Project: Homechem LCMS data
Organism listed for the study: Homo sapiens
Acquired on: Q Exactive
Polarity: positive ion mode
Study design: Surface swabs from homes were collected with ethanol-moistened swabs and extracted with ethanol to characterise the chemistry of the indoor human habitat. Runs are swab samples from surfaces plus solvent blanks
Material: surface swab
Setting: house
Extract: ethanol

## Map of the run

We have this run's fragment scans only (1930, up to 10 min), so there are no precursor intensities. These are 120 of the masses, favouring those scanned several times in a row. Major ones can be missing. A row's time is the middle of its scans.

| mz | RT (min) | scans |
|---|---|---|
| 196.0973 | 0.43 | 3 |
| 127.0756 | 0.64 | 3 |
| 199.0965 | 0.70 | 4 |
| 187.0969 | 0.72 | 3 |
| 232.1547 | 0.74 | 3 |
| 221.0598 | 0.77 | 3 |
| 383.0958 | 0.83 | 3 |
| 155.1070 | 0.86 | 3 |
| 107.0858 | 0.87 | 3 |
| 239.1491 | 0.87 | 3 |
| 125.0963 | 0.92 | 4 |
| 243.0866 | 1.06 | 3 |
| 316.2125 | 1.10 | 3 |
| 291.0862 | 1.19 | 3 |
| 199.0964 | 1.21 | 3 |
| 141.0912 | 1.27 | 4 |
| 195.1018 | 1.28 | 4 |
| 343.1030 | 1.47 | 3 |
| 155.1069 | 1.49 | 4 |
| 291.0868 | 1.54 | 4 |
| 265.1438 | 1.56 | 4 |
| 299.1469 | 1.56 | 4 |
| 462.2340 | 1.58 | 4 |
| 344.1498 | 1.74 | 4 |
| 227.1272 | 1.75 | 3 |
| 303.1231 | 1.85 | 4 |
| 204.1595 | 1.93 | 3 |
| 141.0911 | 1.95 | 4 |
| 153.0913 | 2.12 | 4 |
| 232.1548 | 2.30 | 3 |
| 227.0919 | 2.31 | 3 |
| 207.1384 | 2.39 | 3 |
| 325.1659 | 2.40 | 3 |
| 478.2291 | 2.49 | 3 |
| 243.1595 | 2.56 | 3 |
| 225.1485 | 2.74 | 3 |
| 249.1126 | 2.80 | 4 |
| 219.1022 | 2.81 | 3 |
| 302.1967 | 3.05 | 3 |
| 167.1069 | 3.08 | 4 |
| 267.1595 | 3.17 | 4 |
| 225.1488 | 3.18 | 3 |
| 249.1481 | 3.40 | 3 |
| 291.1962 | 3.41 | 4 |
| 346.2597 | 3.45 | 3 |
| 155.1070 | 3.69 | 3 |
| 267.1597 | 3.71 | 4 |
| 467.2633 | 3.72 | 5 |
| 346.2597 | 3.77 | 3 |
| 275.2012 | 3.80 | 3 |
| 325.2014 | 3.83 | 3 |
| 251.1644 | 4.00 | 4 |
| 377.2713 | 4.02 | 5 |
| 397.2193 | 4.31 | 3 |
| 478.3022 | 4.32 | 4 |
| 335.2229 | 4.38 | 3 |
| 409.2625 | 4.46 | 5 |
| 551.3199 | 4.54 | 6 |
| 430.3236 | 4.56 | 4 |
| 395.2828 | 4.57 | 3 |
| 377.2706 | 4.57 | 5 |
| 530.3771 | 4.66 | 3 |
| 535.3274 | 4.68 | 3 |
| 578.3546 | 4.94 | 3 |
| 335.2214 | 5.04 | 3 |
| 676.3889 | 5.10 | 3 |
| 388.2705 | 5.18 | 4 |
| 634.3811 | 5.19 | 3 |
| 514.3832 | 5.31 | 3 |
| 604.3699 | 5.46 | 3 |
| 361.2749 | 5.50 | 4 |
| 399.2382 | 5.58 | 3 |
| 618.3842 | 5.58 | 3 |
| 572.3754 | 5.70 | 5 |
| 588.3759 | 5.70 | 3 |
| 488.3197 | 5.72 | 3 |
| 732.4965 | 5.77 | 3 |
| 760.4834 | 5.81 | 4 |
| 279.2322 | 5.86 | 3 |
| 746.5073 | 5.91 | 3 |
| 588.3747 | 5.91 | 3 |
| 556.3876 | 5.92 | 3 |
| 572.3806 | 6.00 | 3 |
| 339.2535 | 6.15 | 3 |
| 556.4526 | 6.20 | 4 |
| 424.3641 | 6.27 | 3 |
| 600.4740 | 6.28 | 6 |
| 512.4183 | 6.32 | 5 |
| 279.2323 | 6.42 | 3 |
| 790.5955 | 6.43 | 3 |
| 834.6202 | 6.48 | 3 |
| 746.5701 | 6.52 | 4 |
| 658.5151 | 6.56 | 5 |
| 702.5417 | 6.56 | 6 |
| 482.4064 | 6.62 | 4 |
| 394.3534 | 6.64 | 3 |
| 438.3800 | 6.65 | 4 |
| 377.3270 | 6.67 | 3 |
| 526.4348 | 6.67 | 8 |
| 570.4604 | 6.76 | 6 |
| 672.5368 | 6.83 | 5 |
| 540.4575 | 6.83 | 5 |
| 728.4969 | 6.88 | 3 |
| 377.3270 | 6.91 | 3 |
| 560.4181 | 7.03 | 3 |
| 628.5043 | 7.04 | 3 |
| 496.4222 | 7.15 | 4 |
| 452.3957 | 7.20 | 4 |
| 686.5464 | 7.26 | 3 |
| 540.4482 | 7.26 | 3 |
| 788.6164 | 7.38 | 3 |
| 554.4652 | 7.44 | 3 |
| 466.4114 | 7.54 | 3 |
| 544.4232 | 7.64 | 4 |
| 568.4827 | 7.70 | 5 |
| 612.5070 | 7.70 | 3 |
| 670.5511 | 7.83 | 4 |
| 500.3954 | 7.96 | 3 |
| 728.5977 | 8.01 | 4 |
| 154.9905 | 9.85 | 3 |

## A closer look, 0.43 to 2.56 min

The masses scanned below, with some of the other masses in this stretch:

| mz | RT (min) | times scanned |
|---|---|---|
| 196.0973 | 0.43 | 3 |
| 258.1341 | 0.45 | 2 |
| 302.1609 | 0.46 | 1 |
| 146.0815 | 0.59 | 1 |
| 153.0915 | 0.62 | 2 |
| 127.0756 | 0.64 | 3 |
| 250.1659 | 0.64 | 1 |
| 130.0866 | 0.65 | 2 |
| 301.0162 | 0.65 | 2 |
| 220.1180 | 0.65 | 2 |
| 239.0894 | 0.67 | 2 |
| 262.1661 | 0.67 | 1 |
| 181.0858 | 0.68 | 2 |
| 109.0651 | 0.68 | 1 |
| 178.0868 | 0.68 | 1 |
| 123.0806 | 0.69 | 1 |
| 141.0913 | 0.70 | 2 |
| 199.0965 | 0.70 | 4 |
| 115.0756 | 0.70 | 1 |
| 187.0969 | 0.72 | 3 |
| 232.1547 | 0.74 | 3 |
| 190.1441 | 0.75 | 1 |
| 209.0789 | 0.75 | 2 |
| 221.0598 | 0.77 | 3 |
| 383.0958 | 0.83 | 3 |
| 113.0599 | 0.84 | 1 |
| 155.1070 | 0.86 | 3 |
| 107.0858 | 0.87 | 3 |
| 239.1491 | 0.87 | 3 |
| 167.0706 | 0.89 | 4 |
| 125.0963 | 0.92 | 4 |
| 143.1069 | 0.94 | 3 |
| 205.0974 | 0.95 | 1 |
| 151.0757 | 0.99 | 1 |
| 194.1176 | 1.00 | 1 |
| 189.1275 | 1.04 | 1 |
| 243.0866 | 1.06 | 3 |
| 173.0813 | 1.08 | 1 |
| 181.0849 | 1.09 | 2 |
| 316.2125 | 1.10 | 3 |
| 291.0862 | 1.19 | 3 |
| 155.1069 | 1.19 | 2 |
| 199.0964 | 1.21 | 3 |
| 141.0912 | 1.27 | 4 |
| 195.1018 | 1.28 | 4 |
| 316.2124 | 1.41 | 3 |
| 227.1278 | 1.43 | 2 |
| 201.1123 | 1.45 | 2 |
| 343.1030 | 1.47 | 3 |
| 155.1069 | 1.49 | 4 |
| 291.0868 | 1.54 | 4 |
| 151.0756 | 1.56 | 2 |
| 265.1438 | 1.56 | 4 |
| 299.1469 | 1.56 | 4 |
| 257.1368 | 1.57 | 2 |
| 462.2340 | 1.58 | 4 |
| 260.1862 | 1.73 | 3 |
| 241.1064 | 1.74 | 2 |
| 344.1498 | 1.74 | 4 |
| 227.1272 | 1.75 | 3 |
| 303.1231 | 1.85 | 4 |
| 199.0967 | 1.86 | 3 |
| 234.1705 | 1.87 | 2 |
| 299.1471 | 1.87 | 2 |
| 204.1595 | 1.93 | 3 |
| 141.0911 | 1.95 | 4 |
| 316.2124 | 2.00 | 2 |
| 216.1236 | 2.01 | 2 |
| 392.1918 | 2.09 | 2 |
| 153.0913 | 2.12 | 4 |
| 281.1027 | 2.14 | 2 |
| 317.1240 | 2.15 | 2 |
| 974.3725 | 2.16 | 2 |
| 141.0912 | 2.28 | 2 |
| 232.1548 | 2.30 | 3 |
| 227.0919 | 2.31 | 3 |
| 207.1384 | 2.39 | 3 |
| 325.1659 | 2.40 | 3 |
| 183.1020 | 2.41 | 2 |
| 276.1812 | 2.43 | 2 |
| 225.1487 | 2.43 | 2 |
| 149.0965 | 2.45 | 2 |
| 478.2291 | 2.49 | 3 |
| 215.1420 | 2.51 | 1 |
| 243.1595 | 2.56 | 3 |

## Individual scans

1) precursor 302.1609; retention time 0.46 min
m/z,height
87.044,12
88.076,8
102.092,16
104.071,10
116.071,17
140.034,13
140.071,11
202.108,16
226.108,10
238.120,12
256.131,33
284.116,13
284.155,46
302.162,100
Small ions: 140.071 C7H10NO2+, 140.034 C6H6NO3+, 116.071 C5H10NO2+, 104.071 C4H10NO2+, 102.092 C5H12NO+, 88.076 C4H10NO+, 87.044 C4H7O2+. No confident formula. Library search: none.

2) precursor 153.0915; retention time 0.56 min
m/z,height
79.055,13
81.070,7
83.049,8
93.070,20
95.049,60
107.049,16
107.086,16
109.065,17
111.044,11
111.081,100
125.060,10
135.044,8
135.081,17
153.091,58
The ion is C9H13O2+. Confidence 1.00.
Peaks: 79.055 = C6H7+ (loss of C3H6O2); 81.070 = C6H9+ (loss of C3H4O2); 83.049 = C5H7O+ (loss of C4H6O); 93.070 = C7H9+ (loss of C2H4O2); 95.049 = C6H7O+ (loss of C3H6O); 107.049 = C7H7O+ (loss of C2H6O); 107.086 = C8H11+ (loss of CH2O2); 109.065 = C7H9O+ (loss of C2H4O); 111.044 = C6H7O2+ (loss of C3H6); 111.081 = C7H11O+ (loss of C2H2O); 125.060 = C7H9O2+ (loss of C2H4); 153.091 = C9H13O2+ precursor

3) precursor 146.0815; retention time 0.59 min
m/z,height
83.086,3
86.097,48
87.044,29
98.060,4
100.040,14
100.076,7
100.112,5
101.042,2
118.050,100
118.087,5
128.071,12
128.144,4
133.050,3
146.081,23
Ion C6H12NO3+, likely [M+H]+ of C6H11NO3; structure open. Confidence 0.99.
Peaks: 87.044 = C4H7O2+ (loss of C2H5NO); 100.040 = C4H6NO2+ (loss of C2H6O); 100.076 = C5H10NO+ (loss of CH2O2); 118.050 = C4H8NO3+ (loss of C2H4); 118.087 = C5H12NO2+ (loss of CO); 128.071 = C6H10NO2+ (loss of H2O); 146.081 = C6H12NO3+ precursor

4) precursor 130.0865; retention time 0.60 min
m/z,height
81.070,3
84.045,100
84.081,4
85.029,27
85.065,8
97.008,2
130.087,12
The ion is C6H12NO2+. Confidence 1.00.
Peaks: 84.045 = C4H6NO+ (loss of C2H6O); 84.081 = C5H10N+ (loss of CH2O2); 85.029 = C4H5O2+ (loss of C2H7N); 85.065 = C5H9O+ (loss of CH3NO); 130.087 = C6H12NO2+ precursor

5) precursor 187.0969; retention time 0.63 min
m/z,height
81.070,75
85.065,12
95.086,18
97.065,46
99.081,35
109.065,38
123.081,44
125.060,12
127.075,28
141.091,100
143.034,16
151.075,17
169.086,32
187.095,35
The ion is C9H15O4+. Possibly formed in the source. Confidence 1.00.
Peaks: 81.070 = C6H9+; 85.065 = C5H9O+; 95.086 = C7H11+ (loss of C2H4O4); 97.065 = C6H9O+ (loss of C3H6O3); 99.081 = C6H11O+ (loss of C3H4O3); 109.065 = C7H9O+ (loss of C2H6O3); 125.060 = C7H9O2+ (loss of C2H6O2); 127.075 = C7H11O2+ (loss of C2H4O2); 141.091 = C8H13O2+ (loss of CH2O2); 143.034 = C6H7O4+ (loss of C3H8); 151.075 = C9H11O2+ (loss of 2 H2O); 169.086 = C9H13O3+ (loss of H2O); 187.095 = C9H15O4+ precursor

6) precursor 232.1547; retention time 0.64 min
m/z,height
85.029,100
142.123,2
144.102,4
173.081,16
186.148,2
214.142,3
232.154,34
Level 3: CAR 4:0 | C11H21NO4 | [M+H]+.
Peaks: 85.029 = C4H5O2+; 173.081 = C8H13O4+ (loss of C3H9N); 232.154 = C11H22NO4+ precursor

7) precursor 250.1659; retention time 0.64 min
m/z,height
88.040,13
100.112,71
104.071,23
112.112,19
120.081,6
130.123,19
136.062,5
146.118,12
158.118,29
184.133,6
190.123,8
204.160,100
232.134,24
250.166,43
Ion C11H24NO5+, likely [M+H]+ of C11H23NO5; structure open. Confidence 0.99. Class: Carboxylic acids and derivatives.
Ranked candidates for C11H23NO5 [M+H]+: CCCCCC(NCC(O)C(O)CO)C(=O)O (in silico), p=9%; CCCCCC(NC(CO)(CO)CO)C(=O)O (in silico), p=3%; none of these, p=88%
Peaks: 88.040 = C3H6NO2+; 100.112 = C6H14N+; 104.071 = C4H10NO2+; 112.112 = C7H14N+; 120.081 = C8H10N+; 130.123 = C7H16NO+; 146.118 = C7H16NO2+; 158.118 = C8H16NO2+ (loss of C3H8O3); 184.133 = C10H18NO2+; 204.160 = C10H22NO3+ (loss of CH2O2); 250.166 = C11H24NO5+ precursor

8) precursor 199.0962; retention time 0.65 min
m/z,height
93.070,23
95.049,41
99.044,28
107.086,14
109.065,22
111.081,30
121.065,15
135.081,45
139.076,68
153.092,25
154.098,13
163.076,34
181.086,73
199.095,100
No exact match. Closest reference: 7,8-dihydroxy-3,5,7-trimethyl-8,8a-dihydro-1H-isochromen-6(7H)-one, CC1=CC2=C(C)C(=O)C(C)(O)C(O)C2CO1 ([M+H]+ 225.1121), shifted by -26.0157 (-C2H2). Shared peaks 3, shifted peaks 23. That gives C10H14O4 ([M+H]+). The formula is firmer than the structure.
Peaks: 93.070 = C7H9+; 95.049 = C6H7O+; 107.086 = C8H11+ (loss of C2H4O4); 109.065 = C7H9O+ (loss of C3H6O3); 111.081 = C7H11O+ (loss of C3H4O3); 121.065 = C8H9O+ (loss of C2H6O3); 139.076 = C8H11O2+ (loss of C2H4O2); 153.092 = C9H13O2+ (loss of CH2O2); 163.076 = C10H11O2+ (loss of 2 H2O); 181.086 = C10H13O3+ (loss of H2O); 199.095 = C10H15O4+ precursor

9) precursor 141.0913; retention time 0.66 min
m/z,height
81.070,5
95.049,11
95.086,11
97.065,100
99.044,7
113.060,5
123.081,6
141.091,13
The ion is C8H13O2+. Confidence 1.00.
Peaks: 81.070 = C6H9+ (loss of C2H4O2); 95.049 = C6H7O+ (loss of C2H6O); 95.086 = C7H11+ (loss of CH2O2); 97.065 = C6H9O+ (loss of C2H4O); 99.044 = C5H7O2+ (loss of C3H6); 113.060 = C6H9O2+ (loss of C2H4); 141.091 = C8H13O2+ precursor

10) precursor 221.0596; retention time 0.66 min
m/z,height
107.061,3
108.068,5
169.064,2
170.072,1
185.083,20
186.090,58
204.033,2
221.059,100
Ion C10H10ClN4+, likely [M+H]+ of C10H9ClN4; structure open. Confidence 0.97.
Ranked candidates for C10H9ClN4 [M+H]+: 4-N-(6-chloropyridazin-3-yl)benzene-1,4-diamine, Nc1ccc(Nc2ccc(Cl)nn2)cc1, p=29%; 4-N-(5-chloropyrimidin-2-yl)benzene-1,4-diamine, Nc1ccc(Nc2ncc(Cl)cn2)cc1, p=4%; Nc1ccc(Nc2nccc(Cl)n2)cc1 (in silico), p=3%; none of these, p=64%
Peaks: 107.061 = C6H7N2+; 185.083 = C10H9N4+ (loss of HCl); 186.090 = C10H10N4+•; 221.059 = C10H10ClN4+ precursor

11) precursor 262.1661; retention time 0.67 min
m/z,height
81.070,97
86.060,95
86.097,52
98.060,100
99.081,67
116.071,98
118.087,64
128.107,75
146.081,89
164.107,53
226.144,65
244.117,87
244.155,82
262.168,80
Tentative composition C12H24NO5+. Confidence 0.86.
Ranked candidates for C12H23NO5 [M+H]+: 2-methyl-3-(3,4,5-trihydroxy-6-propyloxan-2-yl)propanamide, CCCC1OC(CC(C)C(N)=O)C(O)C(O)C1O, p=10%; none of these, p=90%
Peaks: 81.070 = C6H9+; 86.060 = C4H8NO+; 86.097 = C5H12N+; 98.060 = C5H8NO+; 99.081 = C6H11O+; 116.071 = C5H10NO2+; 118.087 = C5H12NO2+; 128.107 = C7H14NO+; 146.081 = C6H12NO3+; 164.107 = C10H14NO+; 226.144 = C12H20NO3+ (loss of 2 H2O); 244.155 = C12H22NO4+ (loss of H2O); 262.168 = C12H24NO5+ precursor

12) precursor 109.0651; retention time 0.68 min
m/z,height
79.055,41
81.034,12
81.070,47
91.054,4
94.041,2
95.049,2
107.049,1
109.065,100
The ion is C7H9O+. Confidence 1.00.
Peaks: 79.055 = C6H7+ (loss of CH2O); 81.034 = C5H5O+ (loss of C2H4); 81.070 = C6H9+ (loss of CO); 91.054 = C7H7+ (loss of H2O); 95.049 = C6H7O+ (loss of CH2); 109.065 = C7H9O+ precursor

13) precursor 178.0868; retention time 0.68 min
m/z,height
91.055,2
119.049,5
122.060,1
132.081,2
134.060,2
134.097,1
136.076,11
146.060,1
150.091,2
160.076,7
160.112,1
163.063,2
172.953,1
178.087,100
The ion is C10H12NO2+. Confidence 1.00.
Peaks: 91.055 = C7H7+ (loss of C3H5NO2); 119.049 = C8H7O+ (loss of C2H5NO); 122.060 = C7H8NO+ (loss of C3H4O); 132.081 = C9H10N+ (loss of CH2O2); 134.060 = C8H8NO+ (loss of C2H4O); 134.097 = C9H12N+ (loss of CO2); 136.076 = C8H10NO+ (loss of C2H2O); 146.060 = C9H8NO+ (loss of CH4O); 150.091 = C9H12NO+ (loss of CO); 160.076 = C10H10NO+ (loss of H2O); 163.063 = C9H9NO2+•; 178.087 = C10H12NO2+ precursor

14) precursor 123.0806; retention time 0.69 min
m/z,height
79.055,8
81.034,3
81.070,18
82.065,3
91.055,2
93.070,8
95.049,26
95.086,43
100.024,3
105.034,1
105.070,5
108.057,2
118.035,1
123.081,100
The ion is C8H11O+. Confidence 1.00.
Peaks: 79.055 = C6H7+ (loss of C2H4O); 81.034 = C5H5O+ (loss of C3H6); 81.070 = C6H9+ (loss of C2H2O); 93.070 = C7H9+ (loss of CH2O); 95.049 = C6H7O+ (loss of C2H4); 95.086 = C7H11+ (loss of CO); 105.070 = C8H9+ (loss of H2O)

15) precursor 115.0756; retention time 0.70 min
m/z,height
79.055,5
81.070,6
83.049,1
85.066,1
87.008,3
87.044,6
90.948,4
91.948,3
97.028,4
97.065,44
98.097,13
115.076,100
Ion C6H11O2+, likely [M+H]+ of C6H10O2; structure open. Confidence 0.96.
Ranked candidates for C6H10O2 [M+H]+: 3-hexenoic acid, CCC=CCC(=O)O, p=7%; Adipaldehyde, O=CCCCCC=O, p=6%; 4-methyl-2-oxopentanal, CC(C)CC(=O)C=O, p=5%; 2,3-hexanedione, CCCC(=O)C(C)=O, p=5%; Hexane-2,5-dione, CC(=O)CCC(C)=O, p=4%; none of these, p=73%
Peaks: 79.055 = C6H7+ (loss of 2 H2O); 87.044 = C4H7O2+ (loss of C2H4); 97.065 = C6H9O+ (loss of H2O); 115.076 = C6H11O2+ precursor

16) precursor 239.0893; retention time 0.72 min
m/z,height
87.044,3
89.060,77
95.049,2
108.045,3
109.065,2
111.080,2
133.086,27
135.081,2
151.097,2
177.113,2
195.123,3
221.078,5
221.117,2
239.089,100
Ion C10H16NaO5+, likely [M+Na]+ of C10H16O5; structure open. Confidence 0.91.
Peaks: 87.044 = C4H7O2+; 89.060 = C4H9O2+; 221.078 = C10H14NaO4+ (loss of H2O); 239.089 = C10H16NaO5+ precursor

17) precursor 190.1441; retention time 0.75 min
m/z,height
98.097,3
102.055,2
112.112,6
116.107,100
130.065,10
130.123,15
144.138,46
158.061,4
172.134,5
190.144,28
Ion C9H20NO3+, likely [M+H]+ of C9H19NO3; structure open. Confidence 0.97.
Peaks: 112.112 = C7H14N+ (loss of C2H6O3); 116.107 = C6H14NO+ (loss of C3H6O2); 130.123 = C7H16NO+ (loss of C2H4O2); 144.138 = C8H18NO+ (loss of CH2O2); 172.134 = C9H18NO2+ (loss of H2O); 190.144 = C9H20NO3+ precursor

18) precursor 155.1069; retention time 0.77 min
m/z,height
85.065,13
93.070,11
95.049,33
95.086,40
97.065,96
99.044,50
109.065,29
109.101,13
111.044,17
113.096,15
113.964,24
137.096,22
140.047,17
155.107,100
Ion C9H15O2+, likely [M+H]+ of C9H14O2; structure open. Confidence 0.85.
Peaks: 85.065 = C5H9O+ (loss of C4H6O); 93.070 = C7H9+ (loss of C2H6O2); 95.049 = C6H7O+ (loss of C3H8O); 95.086 = C7H11+ (loss of C2H4O2); 97.065 = C6H9O+ (loss of C3H6O); 99.044 = C5H7O2+ (loss of C4H8); 109.065 = C7H9O+ (loss of C2H6O); 109.101 = C8H13+ (loss of CH2O2); 111.044 = C6H7O2+ (loss of C3H8); 113.096 = C7H13O+ (loss of C2H2O); 137.096 = C9H13O+ (loss of H2O); 155.107 = C9H15O2+ precursor

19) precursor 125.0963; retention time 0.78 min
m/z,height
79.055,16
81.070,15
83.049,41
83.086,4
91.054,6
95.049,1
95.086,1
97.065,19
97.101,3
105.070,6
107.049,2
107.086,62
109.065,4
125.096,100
The ion is C8H13O+. Confidence 1.00.
Peaks: 79.055 = C6H7+ (loss of C2H6O); 81.070 = C6H9+ (loss of C2H4O); 83.049 = C5H7O+ (loss of C3H6); 83.086 = C6H11+ (loss of C2H2O); 91.054 = C7H7+; 97.065 = C6H9O+ (loss of C2H4); 97.101 = C7H13+ (loss of CO); 107.086 = C8H11+ (loss of H2O); 109.065 = C7H9O+ (loss of CH4)

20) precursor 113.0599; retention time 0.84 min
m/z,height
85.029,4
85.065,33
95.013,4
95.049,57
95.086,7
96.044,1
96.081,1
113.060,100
Ion C6H9O2+, likely [M+H]+ of C6H8O2; structure open. Confidence 0.92.
Ranked candidates for C6H8O2 [M+H]+: 3-Methyl-1,2-cyclopentanedione, CC1CCC(=O)C1=O, p=13%; 4-methyl-2-oxopent-3-enal, CC(C)=CC(=O)C=O, p=6%; 2-methylpent-2-enedial, CC(C=O)=CCC=O, p=3%; none of these, p=78%
Peaks: 85.029 = C4H5O2+ (loss of C2H4); 85.065 = C5H9O+ (loss of CO); 95.049 = C6H7O+ (loss of H2O); 113.060 = C6H9O2+ precursor

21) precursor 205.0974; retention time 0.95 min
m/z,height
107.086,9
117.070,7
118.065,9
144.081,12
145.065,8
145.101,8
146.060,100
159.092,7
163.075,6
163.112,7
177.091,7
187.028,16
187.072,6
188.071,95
Level 3: C11H12N2O2 | [M+H]+ | Tryptophan or isomer | NC(Cc1c[nH]c2ccccc12)C(=O)O Alternative with the same formula: O=C(O)CNCc1c[nH]c2ccccc12.
Peaks: 118.065 = C8H8N+ (loss of C3H5NO2); 144.081 = C10H10N+ (loss of CH3NO2); 146.060 = C9H8NO+ (loss of C2H5NO); 159.092 = C10H11N2+ (loss of CH2O2); 188.071 = C11H10NO2+ (loss of NH3)

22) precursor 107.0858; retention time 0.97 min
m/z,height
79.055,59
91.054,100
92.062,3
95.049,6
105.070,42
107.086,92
The ion is C8H11+. Confidence 1.00.
Peaks: 79.055 = C6H7+ (loss of C2H4); 91.054 = C7H7+ (loss of CH4); 107.086 = C8H11+ precursor

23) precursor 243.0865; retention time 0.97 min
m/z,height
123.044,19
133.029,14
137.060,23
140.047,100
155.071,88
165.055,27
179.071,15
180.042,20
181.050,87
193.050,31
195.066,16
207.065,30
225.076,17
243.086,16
Ion C11H15O6+, likely [M+H]+ of C11H14O6; structure open. Confidence 1.00.
Ranked candidates for C11H14O6 [M+H]+: 2,3-dihydroxy-1-(4-hydroxy-3,5-dimethoxyphenyl)propan-1-one, COc1cc(C(=O)C(O)CO)cc(OC)c1O, p=48%; methyl 2-hydroxy-2-(4-hydroxy-3,5-dimethoxyphenyl)acetate, COC(=O)C(O)c1cc(OC)c(O)c(OC)c1, p=4%; none of these, p=48%
Peaks: 123.044 = C7H7O2+; 133.029 = C8H5O2+; 137.060 = C8H9O2+; 140.047 = C7H8O3+•; 155.071 = C8H11O3+ (loss of C3H4O3); 165.055 = C9H9O3+ (loss of C2H6O3); 179.071 = C10H11O3+ (loss of CH2O2 + H2O); 180.042 = C9H8O4+•; 181.050 = C9H9O4+ (loss of C2H6O2); 193.050 = C10H9O4+; 195.066 = C10H11O4+ (loss of CH4O2); 207.065 = C11H11O4+ (loss of 2 H2O); 225.076 = C11H13O5+ (loss of H2O); 243.086 = C11H15O6+ precursor

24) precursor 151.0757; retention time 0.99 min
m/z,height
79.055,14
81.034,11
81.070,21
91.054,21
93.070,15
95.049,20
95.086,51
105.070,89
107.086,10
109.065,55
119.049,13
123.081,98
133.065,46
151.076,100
The ion is C9H11O2+. Confidence 1.00.
Peaks: 79.055 = C6H7+ (loss of C3H4O2); 81.034 = C5H5O+ (loss of C4H6O); 81.070 = C6H9+ (loss of C3H2O2); 91.054 = C7H7+ (loss of C2H4O2); 93.070 = C7H9+ (loss of C2H2O2); 95.049 = C6H7O+ (loss of C3H4O); 95.086 = C7H11+ (loss of C2O2); 105.070 = C8H9+ (loss of CH2O2); 107.086 = C8H11+ (loss of CO2); 109.065 = C7H9O+ (loss of C2H2O); 119.049 = C8H7O+ (loss of CH4O); 133.065 = C9H9O+ (loss of H2O); 151.076 = C9H11O2+ precursor

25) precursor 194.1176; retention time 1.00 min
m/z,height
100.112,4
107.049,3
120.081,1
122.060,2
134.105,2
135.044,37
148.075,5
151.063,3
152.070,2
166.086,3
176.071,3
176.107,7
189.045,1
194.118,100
Ion C11H16NO2+, likely [M+H]+ of C11H15NO2; structure open. Confidence 0.83.
Ranked candidates for C11H15NO2 [M+H]+: 2-phenyl-2-(propylamino)acetic acid, CCCNC(C(=O)O)c1ccccc1, p=13%; 2-phenyl-2-(trimethylazaniumyl)acetate, C[N+](C)(C)C(C(=O)[O-])c1ccccc1, p=7%; none of these, p=80%
Peaks: 107.049 = C7H7O+ (loss of C4H9NO); 122.060 = C7H8NO+ (loss of C4H8O); 135.044 = C8H7O2+ (loss of C3H9N); 148.075 = C9H10NO+ (loss of C2H6O); 152.070 = C8H10NO2+ (loss of C3H6); 166.086 = C9H12NO2+ (loss of C2H4); 176.107 = C11H14NO+ (loss of H2O); 194.118 = C11H16NO2+ precursor

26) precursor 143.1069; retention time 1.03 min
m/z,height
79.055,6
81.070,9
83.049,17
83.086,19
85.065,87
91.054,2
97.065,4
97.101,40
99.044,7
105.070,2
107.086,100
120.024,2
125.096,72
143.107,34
Ion C8H15O2+, likely [M+H]+ of C8H14O2; structure open. Confidence 0.80.
Peaks: 79.055 = C6H7+; 81.070 = C6H9+ (loss of C2H6O2); 83.049 = C5H7O+ (loss of C3H8O); 83.086 = C6H11+ (loss of C2H4O2); 85.065 = C5H9O+ (loss of C3H6O); 97.065 = C6H9O+ (loss of C2H6O); 97.101 = C7H13+ (loss of CH2O2); 99.044 = C5H7O2+ (loss of C3H8); 107.086 = C8H11+ (loss of 2 H2O); 143.107 = C8H15O2+ precursor

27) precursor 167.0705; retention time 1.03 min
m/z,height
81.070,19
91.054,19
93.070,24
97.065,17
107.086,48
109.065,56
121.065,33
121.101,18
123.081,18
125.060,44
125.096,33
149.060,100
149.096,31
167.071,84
The ion is C9H11O3+. Confidence 1.00.
Peaks: 81.070 = C6H9+ (loss of C3H2O3); 91.054 = C7H7+ (loss of C2H4O3); 93.070 = C7H9+ (loss of C2H2O3); 97.065 = C6H9O+ (loss of C3H2O2); 109.065 = C7H9O+ (loss of C2H2O2); 121.065 = C8H9O+ (loss of CH2O2); 125.060 = C7H9O2+ (loss of C2H2O); 149.060 = C9H9O2+ (loss of H2O); 167.071 = C9H11O3+ precursor

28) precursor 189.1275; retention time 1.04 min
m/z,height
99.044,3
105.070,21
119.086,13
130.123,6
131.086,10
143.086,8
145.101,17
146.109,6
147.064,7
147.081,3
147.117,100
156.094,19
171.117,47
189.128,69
The ion is C13H17O+. Confidence 1.00.
Peaks: 105.070 = C8H9+ (loss of C5H8O); 119.086 = C9H11+ (loss of C4H6O); 131.086 = C10H11+ (loss of C3H6O); 143.086 = C11H11+ (loss of C2H6O); 145.101 = C11H13+ (loss of C2H4O); 147.117 = C11H15+ (loss of C2H2O); 156.094 = C12H12+•; 171.117 = C13H15+ (loss of H2O); 189.128 = C13H17O+ precursor

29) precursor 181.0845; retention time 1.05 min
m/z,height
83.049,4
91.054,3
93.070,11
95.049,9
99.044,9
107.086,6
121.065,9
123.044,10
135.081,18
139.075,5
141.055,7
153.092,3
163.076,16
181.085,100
The ion is C10H13O3+. Confidence 0.91.
Peaks: 83.049 = C5H7O+ (loss of C5H6O2); 91.054 = C7H7+ (loss of C3H6O3); 93.070 = C7H9+ (loss of C3H4O3); 95.049 = C6H7O+ (loss of C4H6O2); 99.044 = C5H7O2+ (loss of C5H6O); 107.086 = C8H11+ (loss of C2H2O3); 121.065 = C8H9O+ (loss of C2H4O2); 123.044 = C7H7O2+ (loss of C3H6O); 139.075 = C8H11O2+ (loss of C2H2O); 141.055 = C7H9O3+ (loss of C3H4); 153.092 = C9H13O2+ (loss of CO); 163.076 = C10H11O2+ (loss of H2O); 181.085 = C10H13O3+ precursor

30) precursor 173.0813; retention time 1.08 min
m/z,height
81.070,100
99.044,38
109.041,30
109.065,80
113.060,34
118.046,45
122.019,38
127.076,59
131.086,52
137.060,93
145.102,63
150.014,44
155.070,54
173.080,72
The ion is C8H13O4+. Confidence 0.99.
Peaks: 81.070 = C6H9+ (loss of C2H4O4); 99.044 = C5H7O2+ (loss of C3H6O2); 109.065 = C7H9O+ (loss of CH2O2 + H2O); 113.060 = C6H9O2+ (loss of C2H4O2); 127.076 = C7H11O2+ (loss of CH2O2); 137.060 = C8H9O2+ (loss of 2 H2O); 155.070 = C8H11O3+ (loss of H2O); 173.080 = C8H13O4+ precursor

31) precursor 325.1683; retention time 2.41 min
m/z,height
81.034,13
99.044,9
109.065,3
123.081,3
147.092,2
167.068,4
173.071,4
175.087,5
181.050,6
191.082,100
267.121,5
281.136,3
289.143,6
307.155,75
Small ions: 99.044 C5H7O2+, 81.034 C5H5O+. No confident formula. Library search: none.

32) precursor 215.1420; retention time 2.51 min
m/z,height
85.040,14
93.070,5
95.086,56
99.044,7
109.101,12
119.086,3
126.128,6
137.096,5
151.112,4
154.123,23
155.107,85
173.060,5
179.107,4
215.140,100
Tentative composition C10H19N2O3+. Confidence 0.83.
Peaks: 85.040 = C3H5N2O+; 93.070 = C7H9+; 95.086 = C7H11+; 99.044 = C5H7O2+; 109.101 = C8H13+; 126.128 = C8H16N+ (loss of C2H3NO3); 137.096 = C9H13O+ (loss of CH6N2O2); 154.123 = C9H16NO+ (loss of CH3NO2); 155.107 = C9H15O2+ (loss of CH4N2O); 215.140 = C10H19N2O3+ precursor

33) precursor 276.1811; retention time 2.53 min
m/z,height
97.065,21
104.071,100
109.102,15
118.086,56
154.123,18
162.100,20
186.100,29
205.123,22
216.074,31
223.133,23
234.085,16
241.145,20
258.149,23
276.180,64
The ion is C13H26NO5+. This scan alone may not settle the call. Confidence 0.96.
Peaks: 97.065 = C6H9O+; 109.102 = C8H13+; 154.123 = C9H16NO+; 205.123 = C13H17O2+; 223.133 = C13H19O3+ (loss of 2 H2O + NH3); 276.180 = C13H26NO5+ precursor

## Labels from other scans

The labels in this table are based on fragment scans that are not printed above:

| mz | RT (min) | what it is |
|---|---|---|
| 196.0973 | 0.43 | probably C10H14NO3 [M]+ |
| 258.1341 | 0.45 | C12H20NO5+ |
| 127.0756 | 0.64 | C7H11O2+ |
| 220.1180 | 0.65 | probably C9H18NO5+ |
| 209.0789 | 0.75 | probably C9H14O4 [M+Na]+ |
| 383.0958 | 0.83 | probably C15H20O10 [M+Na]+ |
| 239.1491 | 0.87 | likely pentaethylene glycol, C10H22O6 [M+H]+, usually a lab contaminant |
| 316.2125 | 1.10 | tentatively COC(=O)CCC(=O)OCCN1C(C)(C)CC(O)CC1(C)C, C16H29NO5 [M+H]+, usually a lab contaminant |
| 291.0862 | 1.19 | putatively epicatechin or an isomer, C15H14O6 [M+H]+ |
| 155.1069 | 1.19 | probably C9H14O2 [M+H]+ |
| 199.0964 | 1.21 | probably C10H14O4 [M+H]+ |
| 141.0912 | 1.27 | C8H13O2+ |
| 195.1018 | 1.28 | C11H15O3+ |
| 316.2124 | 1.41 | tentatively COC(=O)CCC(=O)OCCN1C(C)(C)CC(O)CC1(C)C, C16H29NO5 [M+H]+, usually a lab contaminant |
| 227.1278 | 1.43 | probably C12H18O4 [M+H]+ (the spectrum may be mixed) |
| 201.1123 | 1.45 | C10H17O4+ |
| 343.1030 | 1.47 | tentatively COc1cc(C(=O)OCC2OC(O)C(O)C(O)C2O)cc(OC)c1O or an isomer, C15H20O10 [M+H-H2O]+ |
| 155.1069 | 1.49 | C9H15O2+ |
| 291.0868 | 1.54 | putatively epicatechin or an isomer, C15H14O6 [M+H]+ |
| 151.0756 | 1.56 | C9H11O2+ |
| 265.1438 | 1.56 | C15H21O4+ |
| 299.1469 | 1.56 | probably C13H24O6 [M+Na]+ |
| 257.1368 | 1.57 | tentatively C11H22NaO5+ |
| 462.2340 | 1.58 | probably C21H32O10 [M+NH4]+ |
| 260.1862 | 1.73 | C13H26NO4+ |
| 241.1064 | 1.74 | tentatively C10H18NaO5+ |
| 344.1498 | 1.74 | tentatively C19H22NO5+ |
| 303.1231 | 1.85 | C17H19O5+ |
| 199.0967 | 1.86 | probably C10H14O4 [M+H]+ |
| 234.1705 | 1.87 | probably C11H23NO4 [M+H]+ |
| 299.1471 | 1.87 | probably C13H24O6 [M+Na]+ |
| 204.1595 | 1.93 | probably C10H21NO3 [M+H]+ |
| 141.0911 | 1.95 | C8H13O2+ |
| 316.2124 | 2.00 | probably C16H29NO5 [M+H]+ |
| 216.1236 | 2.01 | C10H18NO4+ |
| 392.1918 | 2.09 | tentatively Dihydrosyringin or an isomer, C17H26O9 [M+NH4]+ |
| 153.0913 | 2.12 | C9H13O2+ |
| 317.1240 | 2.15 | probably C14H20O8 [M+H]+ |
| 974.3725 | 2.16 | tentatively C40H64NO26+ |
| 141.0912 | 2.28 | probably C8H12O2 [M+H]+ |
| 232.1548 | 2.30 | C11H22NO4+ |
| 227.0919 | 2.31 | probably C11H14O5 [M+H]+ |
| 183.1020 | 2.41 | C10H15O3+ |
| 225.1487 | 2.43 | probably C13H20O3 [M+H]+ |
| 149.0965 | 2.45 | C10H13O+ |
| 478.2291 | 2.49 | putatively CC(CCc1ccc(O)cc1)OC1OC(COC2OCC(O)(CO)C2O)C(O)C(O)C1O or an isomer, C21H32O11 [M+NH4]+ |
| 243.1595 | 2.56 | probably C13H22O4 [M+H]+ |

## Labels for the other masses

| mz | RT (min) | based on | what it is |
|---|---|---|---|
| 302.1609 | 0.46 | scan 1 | unknown |
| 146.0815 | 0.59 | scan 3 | probably C6H11NO3 [M+H]+ |
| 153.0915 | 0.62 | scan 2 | C9H13O2+ |
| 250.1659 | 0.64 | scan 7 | probably C11H23NO5 [M+H]+ |
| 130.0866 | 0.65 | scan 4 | C6H12NO2+ |
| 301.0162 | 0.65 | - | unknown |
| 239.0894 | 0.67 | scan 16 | probably C10H16O5 [M+Na]+ |
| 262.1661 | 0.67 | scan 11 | tentatively C12H24NO5+ |
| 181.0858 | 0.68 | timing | probably [M+H-H2O]+ of the molecule that gives 199.0965 (C10H14O4) |
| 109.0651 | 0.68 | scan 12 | C7H9O+ |
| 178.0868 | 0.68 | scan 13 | C10H12NO2+ |
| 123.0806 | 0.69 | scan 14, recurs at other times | C8H11O+ (perhaps background, or a peak's tail) |
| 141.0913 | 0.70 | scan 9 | C8H13O2+ |
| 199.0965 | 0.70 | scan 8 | probably C10H14O4 [M+H]+ |
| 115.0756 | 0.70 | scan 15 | probably C6H10O2 [M+H]+ |
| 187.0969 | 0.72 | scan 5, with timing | probably [M+H]+ of the molecule that gives 209.0789 (C9H14O4) |
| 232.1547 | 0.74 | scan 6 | CAR 4:0, C11H21NO4 [M+H]+ |
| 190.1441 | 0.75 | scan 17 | probably C9H19NO3 [M+H]+ |
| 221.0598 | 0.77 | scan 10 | probably C10H9ClN4 [M+H]+ |
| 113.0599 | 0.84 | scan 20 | probably C6H8O2 [M+H]+ |
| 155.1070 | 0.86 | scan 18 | probably C9H14O2 [M+H]+ |
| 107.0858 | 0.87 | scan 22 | C8H11+ |
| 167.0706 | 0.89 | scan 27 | C9H11O3+ |
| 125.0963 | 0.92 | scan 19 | C8H13O+ |
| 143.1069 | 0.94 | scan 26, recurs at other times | probably C8H14O2 [M+H]+ (perhaps background, or a peak's tail) |
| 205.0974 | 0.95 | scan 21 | tentatively Tryptophan or an isomer, C11H12N2O2 [M+H]+ |
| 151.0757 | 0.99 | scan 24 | C9H11O2+ |
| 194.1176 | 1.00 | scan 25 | probably C11H15NO2 [M+H]+ |
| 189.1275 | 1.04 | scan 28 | C13H17O+ |
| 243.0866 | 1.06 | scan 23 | probably C11H14O6 [M+H]+ |
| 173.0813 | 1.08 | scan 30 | C8H13O4+ |
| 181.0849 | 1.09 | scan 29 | C10H13O3+ |
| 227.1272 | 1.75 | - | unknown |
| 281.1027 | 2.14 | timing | probably [M+H-2H2O]+ of the molecule that gives 317.1240 (C14H20O8) |
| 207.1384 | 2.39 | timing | probably [M+H-H2O]+ of the molecule that gives 225.1487 (C13H20O3) |
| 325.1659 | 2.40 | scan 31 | unknown |
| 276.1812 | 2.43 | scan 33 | probably C13H26NO5+ |
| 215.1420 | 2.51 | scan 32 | tentatively C10H19N2O3+ |

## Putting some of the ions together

- At 0.70 min, 2 masses probably come from one molecule, C10H14O4: 199.0965 [M+H]+ and 181.0858 [M+H-H2O]+.
- At 0.75 min, 2 masses probably come from one molecule, C9H14O4: 209.0789 [M+Na]+ and 187.0969 [M+H]+.
- At 2.15 min, 2 masses probably come from one molecule, C14H20O8: 317.1240 [M+H]+ and 281.1027 [M+H-2H2O]+.
- At 2.43 min, 2 masses probably come from one molecule, C13H20O3: 225.1487 [M+H]+ and 207.1384 [M+H-H2O]+.